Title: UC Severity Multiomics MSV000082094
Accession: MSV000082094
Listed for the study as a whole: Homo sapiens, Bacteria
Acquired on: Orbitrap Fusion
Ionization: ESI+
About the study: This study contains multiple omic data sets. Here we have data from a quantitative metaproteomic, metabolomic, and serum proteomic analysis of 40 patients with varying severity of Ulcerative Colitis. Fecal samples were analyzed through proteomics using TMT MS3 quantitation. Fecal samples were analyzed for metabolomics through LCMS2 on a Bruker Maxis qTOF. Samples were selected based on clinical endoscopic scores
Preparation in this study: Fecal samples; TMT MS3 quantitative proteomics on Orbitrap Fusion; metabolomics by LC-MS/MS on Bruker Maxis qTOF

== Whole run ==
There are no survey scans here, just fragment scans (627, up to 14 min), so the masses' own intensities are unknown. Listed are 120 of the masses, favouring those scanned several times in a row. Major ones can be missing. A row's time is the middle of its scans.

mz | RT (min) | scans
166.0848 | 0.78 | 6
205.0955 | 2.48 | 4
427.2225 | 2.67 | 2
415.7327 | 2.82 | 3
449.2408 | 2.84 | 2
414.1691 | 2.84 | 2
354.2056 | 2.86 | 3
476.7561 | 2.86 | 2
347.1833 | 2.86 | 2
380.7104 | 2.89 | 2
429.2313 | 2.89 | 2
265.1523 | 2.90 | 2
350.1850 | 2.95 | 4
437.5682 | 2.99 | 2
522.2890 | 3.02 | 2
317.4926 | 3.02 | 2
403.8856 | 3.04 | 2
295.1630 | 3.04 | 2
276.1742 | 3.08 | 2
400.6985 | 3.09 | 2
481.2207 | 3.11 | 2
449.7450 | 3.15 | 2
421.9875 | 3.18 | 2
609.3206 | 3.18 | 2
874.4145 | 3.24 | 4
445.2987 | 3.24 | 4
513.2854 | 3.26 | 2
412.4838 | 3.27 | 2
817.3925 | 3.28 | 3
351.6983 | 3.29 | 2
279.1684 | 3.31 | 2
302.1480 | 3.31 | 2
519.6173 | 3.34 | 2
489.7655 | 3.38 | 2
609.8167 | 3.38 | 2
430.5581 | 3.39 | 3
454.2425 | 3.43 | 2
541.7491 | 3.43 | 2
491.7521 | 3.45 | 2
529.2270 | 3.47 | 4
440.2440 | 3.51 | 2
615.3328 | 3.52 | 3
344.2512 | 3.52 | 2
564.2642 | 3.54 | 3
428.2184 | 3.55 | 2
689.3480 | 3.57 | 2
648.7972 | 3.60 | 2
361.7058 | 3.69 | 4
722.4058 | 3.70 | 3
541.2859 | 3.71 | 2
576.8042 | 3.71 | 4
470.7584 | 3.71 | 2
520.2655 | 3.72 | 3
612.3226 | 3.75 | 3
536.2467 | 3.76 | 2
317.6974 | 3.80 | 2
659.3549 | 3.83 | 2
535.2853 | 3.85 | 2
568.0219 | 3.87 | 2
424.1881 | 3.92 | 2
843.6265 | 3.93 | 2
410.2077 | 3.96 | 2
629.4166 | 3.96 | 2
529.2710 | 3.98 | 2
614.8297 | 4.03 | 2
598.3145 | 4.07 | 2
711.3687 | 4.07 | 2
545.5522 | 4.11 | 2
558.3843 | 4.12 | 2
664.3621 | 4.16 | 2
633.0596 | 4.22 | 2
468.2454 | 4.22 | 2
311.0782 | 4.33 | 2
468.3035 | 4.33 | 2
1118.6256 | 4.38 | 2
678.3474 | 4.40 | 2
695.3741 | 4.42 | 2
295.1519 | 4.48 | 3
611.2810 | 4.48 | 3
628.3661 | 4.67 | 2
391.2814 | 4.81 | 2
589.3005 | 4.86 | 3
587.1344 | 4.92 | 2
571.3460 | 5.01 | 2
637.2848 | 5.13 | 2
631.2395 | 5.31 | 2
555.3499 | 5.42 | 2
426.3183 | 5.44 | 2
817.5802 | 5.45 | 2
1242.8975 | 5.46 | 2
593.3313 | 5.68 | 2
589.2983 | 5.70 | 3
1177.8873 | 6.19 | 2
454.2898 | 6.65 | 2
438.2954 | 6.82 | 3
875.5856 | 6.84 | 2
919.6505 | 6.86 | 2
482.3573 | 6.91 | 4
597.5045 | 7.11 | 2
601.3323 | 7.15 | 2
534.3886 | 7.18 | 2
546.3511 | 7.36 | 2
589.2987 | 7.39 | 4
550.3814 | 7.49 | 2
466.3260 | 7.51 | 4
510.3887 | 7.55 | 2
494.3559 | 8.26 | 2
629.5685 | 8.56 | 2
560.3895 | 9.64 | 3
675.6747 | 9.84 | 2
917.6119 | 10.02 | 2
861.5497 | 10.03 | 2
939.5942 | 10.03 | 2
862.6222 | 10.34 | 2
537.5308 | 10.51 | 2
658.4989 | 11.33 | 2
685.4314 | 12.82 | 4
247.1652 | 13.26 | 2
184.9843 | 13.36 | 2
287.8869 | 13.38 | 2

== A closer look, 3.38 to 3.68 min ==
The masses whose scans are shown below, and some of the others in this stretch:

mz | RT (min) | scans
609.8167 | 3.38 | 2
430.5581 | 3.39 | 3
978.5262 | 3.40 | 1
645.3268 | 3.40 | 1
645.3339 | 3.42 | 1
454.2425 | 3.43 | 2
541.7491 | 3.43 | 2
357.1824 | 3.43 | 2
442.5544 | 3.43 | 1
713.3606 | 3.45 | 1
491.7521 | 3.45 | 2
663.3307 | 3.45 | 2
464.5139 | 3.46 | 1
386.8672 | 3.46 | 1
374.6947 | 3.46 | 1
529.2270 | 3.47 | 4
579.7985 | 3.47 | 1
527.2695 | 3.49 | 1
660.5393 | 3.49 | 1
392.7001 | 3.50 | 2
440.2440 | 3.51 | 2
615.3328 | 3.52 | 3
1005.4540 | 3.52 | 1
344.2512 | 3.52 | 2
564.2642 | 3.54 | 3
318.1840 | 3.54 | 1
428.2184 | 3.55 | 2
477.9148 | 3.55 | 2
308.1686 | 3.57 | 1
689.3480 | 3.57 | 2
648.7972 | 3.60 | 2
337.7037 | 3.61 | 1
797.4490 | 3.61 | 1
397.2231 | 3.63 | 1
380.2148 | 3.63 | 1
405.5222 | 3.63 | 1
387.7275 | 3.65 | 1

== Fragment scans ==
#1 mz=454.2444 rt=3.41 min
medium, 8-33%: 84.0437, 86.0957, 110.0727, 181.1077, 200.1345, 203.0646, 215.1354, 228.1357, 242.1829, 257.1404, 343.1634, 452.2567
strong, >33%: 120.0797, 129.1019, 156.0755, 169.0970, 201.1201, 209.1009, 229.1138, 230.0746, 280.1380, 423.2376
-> By mass alone: 86.0957 C5H12N+, 84.0437 C4H6NO+.

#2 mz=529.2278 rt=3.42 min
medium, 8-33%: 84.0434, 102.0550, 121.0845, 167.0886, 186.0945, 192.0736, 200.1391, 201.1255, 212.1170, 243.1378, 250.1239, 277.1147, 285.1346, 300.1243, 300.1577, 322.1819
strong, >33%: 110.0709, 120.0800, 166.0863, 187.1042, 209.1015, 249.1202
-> Ion C26H33N4O8+, likely [M+H]+ of C26H32N4O8; structure open. A better scan would help confirm this. Estimated probability 0.87.
Chance of each structure for C26H32N4O8 [M+H]+:
- 0.17 NC(Cc1ccccc1)C(=O)NC(CCC(=O)O)C(=O)NC(CO)C(=O)NC(Cc1ccccc1)C(=O)O (in silico)
- 0.83 other

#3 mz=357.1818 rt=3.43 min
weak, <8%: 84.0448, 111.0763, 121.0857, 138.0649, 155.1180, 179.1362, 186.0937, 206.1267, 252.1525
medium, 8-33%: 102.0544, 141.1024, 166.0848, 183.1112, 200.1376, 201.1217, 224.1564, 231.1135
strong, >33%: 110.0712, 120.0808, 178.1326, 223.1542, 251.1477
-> By mass alone: 155.1180 C8H15N2O+, 141.1024 C7H13N2O+, 102.0544 C4H8NO2+, 84.0448 C4H6NO+.

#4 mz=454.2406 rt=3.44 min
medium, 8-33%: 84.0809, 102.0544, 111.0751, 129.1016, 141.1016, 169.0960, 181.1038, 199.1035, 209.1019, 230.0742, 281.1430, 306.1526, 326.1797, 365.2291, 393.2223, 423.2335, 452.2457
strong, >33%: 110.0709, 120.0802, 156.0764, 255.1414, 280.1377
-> By mass alone: 102.0544 C4H8NO2+, 84.0809 C5H10N+.

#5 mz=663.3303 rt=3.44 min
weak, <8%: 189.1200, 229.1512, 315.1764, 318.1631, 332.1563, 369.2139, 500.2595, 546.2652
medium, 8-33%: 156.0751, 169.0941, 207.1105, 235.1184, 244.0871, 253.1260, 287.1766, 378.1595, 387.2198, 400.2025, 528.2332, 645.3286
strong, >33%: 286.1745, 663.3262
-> Ion C31H47N6O10+, likely [M+H]+ of C31H46N6O10; structure open. A better scan would help confirm this. Estimated probability 0.77.
Chance of each structure for C31H46N6O10 [M+H]+:
- 0.13 CC(NC(=O)C1CCCN1C(=O)C(NC(=O)C(Cc1ccccc1)NC(=O)C(N)CCC(=O)O)C(C)O)C(=O)NC(C(=O)O)C(C)C (in silico)
- 0.87 other

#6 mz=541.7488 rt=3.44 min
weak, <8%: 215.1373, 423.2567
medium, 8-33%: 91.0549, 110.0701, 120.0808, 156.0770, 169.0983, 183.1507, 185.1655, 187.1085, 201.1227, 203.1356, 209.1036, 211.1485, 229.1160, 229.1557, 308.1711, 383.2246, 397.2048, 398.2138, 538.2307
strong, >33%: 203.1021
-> By mass alone: 91.0549 C7H7+.

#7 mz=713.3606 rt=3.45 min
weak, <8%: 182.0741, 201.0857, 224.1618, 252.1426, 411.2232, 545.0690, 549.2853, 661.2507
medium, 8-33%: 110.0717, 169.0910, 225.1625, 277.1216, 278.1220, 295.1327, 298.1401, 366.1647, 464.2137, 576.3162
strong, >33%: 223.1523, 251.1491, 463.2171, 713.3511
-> Not annotated.

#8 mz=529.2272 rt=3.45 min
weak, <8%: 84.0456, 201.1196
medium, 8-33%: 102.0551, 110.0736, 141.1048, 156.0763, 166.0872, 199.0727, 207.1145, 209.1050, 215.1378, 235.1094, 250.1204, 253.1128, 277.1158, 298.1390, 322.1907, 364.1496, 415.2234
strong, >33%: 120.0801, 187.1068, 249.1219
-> Ion C26H33N4O8+, likely [M+H]+ of C26H32N4O8; structure open. A better scan would help confirm this. Estimated probability 0.91.
Chance of each structure for C26H32N4O8 [M+H]+:
- 0.19 NC(Cc1ccccc1)C(=O)NC(CCC(=O)O)C(=O)NC(CO)C(=O)NC(Cc1ccccc1)C(=O)O (in silico)
- 0.81 other

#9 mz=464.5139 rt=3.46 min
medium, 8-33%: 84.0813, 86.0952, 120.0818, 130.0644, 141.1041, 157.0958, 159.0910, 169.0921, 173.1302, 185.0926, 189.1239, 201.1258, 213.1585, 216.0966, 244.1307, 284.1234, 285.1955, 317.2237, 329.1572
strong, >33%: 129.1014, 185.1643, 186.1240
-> By mass alone: 130.0644 C9H8N+, 86.0952 C5H12N+, 84.0813 C5H10N+.

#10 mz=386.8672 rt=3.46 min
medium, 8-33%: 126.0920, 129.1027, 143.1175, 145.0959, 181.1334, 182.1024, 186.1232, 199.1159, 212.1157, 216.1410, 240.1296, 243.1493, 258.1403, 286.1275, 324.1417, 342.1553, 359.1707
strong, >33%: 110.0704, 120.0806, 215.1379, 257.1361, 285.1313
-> By mass alone: 145.0959 C6H13N2O2+, 129.1027 C6H13N2O+, 126.0920 C7H12NO+.

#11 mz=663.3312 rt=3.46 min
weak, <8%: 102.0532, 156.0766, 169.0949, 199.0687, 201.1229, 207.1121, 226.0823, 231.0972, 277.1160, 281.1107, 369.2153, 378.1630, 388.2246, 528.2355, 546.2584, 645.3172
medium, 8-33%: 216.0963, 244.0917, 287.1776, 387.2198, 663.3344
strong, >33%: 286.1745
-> Ion C31H47N6O10+, likely [M+H]+ of C31H46N6O10; structure open. A better scan would help confirm this. Estimated probability 0.85.
Chance of each structure for C31H46N6O10 [M+H]+:
- 0.15 CC(NC(=O)C1CCCN1C(=O)C(NC(=O)C(Cc1ccccc1)NC(=O)C(N)CCC(=O)O)C(C)O)C(=O)NC(C(=O)O)C(C)C (in silico)
- 0.85 other

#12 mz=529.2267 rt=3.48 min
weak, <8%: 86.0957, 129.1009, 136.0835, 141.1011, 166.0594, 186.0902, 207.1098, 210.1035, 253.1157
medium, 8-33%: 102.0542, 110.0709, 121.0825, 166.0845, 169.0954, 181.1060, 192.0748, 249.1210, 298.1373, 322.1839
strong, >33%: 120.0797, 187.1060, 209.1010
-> Ion C26H33N4O8+, likely [M+H]+ of C26H32N4O8; structure open. Estimated probability 0.92. Likely class: Polypeptides. A better scan would help confirm this.
Chance of each structure for C26H32N4O8 [M+H]+:
- 0.19 NC(Cc1ccccc1)C(=O)NC(CCC(=O)O)C(=O)NC(CO)C(=O)NC(Cc1ccccc1)C(=O)O (in silico)
- 0.81 other

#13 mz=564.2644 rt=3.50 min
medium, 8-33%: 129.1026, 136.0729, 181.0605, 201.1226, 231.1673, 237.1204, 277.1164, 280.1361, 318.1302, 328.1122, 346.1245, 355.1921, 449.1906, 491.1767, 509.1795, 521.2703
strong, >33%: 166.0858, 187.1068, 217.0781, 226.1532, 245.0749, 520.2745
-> Neutral losses: CO2 to 520.2745. By mass alone: 129.1026 C6H13N2O+.

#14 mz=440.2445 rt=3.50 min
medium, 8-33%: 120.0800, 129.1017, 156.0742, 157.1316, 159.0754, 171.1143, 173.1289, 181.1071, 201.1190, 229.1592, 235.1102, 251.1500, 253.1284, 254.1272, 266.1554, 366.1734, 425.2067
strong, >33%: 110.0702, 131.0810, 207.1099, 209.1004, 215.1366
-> No annotation.

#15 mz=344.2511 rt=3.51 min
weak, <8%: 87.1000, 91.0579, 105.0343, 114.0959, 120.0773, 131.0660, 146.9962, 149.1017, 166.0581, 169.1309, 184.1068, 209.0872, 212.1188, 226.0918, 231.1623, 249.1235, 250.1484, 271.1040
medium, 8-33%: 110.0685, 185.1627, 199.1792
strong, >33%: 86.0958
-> Tentative composition C17H34N3O4+. Estimated probability 0.83.
Chance of each structure for C17H33N3O4 [M+H]+:
- 0.08 Leu-Val-Leu, CC(C)CC(N)C(=O)NC(C(=O)NC(CC(C)C)C(=O)O)C(C)C
- 0.05 Ile-Ile-Val, CCC(C)C(N)C(=O)NC(C(=O)NC(C(=O)O)C(C)C)C(C)CC
- 0.03 Ile-Leu-Val, CCC(C)C(N)C(=O)NC(CC(C)C)C(=O)NC(C(=O)O)C(C)C
- 0.03 Leu-Ile-Val, CCC(C)C(NC(=O)C(N)CC(C)C)C(=O)NC(C(=O)O)C(C)C
- 0.03 Leu-Val-Ile, CCC(C)C(NC(=O)C(NC(=O)C(N)CC(C)C)C(C)C)C(=O)O
- 0.78 other

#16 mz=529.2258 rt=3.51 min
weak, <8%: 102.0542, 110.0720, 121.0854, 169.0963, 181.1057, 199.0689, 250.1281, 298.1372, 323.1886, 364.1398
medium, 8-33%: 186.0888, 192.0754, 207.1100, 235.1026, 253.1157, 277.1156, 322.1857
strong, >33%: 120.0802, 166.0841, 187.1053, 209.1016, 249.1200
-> Ion C26H33N4O8+, likely [M+H]+ of C26H32N4O8; structure open. Estimated probability 0.94.
Chance of each structure for C26H32N4O8 [M+H]+:
- 0.22 NC(Cc1ccccc1)C(=O)NC(CCC(=O)O)C(=O)NC(CO)C(=O)NC(Cc1ccccc1)C(=O)O (in silico)
- 0.78 other

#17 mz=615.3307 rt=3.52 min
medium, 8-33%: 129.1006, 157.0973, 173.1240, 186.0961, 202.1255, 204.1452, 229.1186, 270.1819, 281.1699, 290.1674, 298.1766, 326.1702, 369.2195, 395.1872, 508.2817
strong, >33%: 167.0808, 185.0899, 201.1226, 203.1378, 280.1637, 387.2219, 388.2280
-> Ion C27H47N6O10+, likely [M+H]+ of C27H46N6O10; structure open. Estimated probability 0.97.

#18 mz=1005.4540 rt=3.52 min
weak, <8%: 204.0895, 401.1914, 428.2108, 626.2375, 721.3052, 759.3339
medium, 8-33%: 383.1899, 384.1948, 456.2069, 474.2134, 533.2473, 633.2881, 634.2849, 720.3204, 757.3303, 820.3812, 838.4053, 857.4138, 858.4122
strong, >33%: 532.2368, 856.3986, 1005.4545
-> Tentative composition C46H66N10NaO14+. Another ion of the same compound would help confirm this.

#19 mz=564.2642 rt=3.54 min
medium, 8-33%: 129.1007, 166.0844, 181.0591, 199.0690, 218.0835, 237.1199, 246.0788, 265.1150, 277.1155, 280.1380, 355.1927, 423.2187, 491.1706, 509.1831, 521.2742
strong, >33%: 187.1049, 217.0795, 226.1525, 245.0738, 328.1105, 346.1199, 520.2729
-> Neutral losses: CO2 to 520.2729.

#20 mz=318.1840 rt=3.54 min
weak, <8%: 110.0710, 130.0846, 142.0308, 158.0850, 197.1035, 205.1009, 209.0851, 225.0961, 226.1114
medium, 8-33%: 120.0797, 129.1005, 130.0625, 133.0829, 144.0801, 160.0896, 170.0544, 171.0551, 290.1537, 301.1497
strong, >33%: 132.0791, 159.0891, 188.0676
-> By mass alone: 144.0801 C10H10N+.

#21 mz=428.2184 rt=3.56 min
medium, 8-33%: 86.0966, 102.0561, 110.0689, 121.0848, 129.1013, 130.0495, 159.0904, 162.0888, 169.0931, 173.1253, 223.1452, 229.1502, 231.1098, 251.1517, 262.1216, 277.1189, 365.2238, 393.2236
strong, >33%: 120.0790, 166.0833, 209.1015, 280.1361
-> Tentative composition C23H30N3O5+. A better scan would help confirm this. Estimated probability 0.70.

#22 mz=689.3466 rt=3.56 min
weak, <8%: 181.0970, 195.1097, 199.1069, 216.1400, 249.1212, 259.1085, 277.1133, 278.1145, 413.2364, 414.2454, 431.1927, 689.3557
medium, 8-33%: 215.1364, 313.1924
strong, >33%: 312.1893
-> Ion C33H49N6O10+, likely [M+H]+ of C33H48N6O10; structure open. Estimated probability 0.95. Likely class: Polypeptides.
Chance of each structure for C33H48N6O10 [M+H]+:
- 0.21 CC(C)C(NC(=O)C1CCCN1C(=O)C1CCCN1C(=O)C(NC(=O)C(Cc1ccccc1)NC(=O)C(N)CCC(=O)O)C(C)O)C(=O)O (in silico)
- 0.79 other

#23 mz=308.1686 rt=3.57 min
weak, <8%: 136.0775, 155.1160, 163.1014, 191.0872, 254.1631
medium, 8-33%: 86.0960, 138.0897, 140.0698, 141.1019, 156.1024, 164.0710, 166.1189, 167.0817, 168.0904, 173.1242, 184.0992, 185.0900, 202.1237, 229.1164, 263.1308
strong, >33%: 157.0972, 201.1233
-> By mass alone: 156.1024 C8H14NO2+, 86.0960 C5H12N+.

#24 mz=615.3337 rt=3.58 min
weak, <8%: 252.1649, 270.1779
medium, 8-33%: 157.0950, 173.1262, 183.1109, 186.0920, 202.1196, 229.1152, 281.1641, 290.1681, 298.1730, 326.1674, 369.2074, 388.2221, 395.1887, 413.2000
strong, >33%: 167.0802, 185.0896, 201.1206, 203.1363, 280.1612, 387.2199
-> Ion C27H47N6O10+, likely [M+H]+ of C27H46N6O10; structure open. Estimated probability 0.73. Likely class: Polypeptides.

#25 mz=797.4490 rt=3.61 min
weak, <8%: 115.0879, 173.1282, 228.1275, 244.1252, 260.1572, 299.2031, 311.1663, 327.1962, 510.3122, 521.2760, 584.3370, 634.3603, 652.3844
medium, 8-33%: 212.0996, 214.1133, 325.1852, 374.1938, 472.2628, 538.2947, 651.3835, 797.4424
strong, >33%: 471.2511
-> Tentative composition C35H61N10O11+. Estimated probability 0.75.

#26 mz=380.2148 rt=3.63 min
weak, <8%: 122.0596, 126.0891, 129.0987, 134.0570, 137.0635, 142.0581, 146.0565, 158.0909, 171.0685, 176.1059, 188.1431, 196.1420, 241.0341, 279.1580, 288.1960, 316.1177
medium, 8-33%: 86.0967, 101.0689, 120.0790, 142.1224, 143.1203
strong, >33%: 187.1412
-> Composition C19H30N3O5+; not identified further. Some main peaks are unassigned, so the spectrum may be mixed.

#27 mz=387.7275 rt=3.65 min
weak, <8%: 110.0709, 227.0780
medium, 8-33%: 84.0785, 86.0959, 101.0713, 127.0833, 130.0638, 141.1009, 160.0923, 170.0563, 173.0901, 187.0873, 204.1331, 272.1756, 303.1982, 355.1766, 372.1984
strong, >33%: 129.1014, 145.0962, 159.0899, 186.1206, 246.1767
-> By mass alone: 101.0713 C4H9N2O+, 86.0959 C5H12N+.

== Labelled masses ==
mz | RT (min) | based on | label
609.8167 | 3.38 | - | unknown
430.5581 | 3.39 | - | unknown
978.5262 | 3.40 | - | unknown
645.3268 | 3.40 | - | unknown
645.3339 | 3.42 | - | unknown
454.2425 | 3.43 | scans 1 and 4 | unknown
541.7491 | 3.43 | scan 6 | unknown
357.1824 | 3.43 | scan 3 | unknown
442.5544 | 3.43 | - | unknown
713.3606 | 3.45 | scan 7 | unknown
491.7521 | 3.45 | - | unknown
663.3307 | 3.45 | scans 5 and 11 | probably C31H46N6O10 [M+H]+
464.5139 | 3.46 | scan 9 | unknown
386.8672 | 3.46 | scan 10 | unknown
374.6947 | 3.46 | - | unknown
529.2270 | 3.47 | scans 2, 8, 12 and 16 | probably C26H32N4O8 [M+H]+
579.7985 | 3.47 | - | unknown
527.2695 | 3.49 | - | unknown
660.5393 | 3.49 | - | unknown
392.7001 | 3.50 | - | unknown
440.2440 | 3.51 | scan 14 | unknown
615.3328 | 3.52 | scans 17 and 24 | probably C27H46N6O10 [M+H]+
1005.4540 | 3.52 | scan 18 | tentatively C46H66N10NaO14+
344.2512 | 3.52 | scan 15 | tentatively C17H34N3O4+
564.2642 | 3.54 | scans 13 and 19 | unknown
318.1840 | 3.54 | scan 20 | unknown
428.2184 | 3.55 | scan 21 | tentatively C23H30N3O5+
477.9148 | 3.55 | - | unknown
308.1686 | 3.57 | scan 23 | unknown
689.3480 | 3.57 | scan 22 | probably C33H48N6O10 [M+H]+
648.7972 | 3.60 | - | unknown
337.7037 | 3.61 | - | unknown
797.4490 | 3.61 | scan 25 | tentatively C35H61N10O11+
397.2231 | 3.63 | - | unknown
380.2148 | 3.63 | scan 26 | probably C19H30N3O5+ (the spectrum may be mixed)
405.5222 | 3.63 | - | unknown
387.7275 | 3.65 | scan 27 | unknown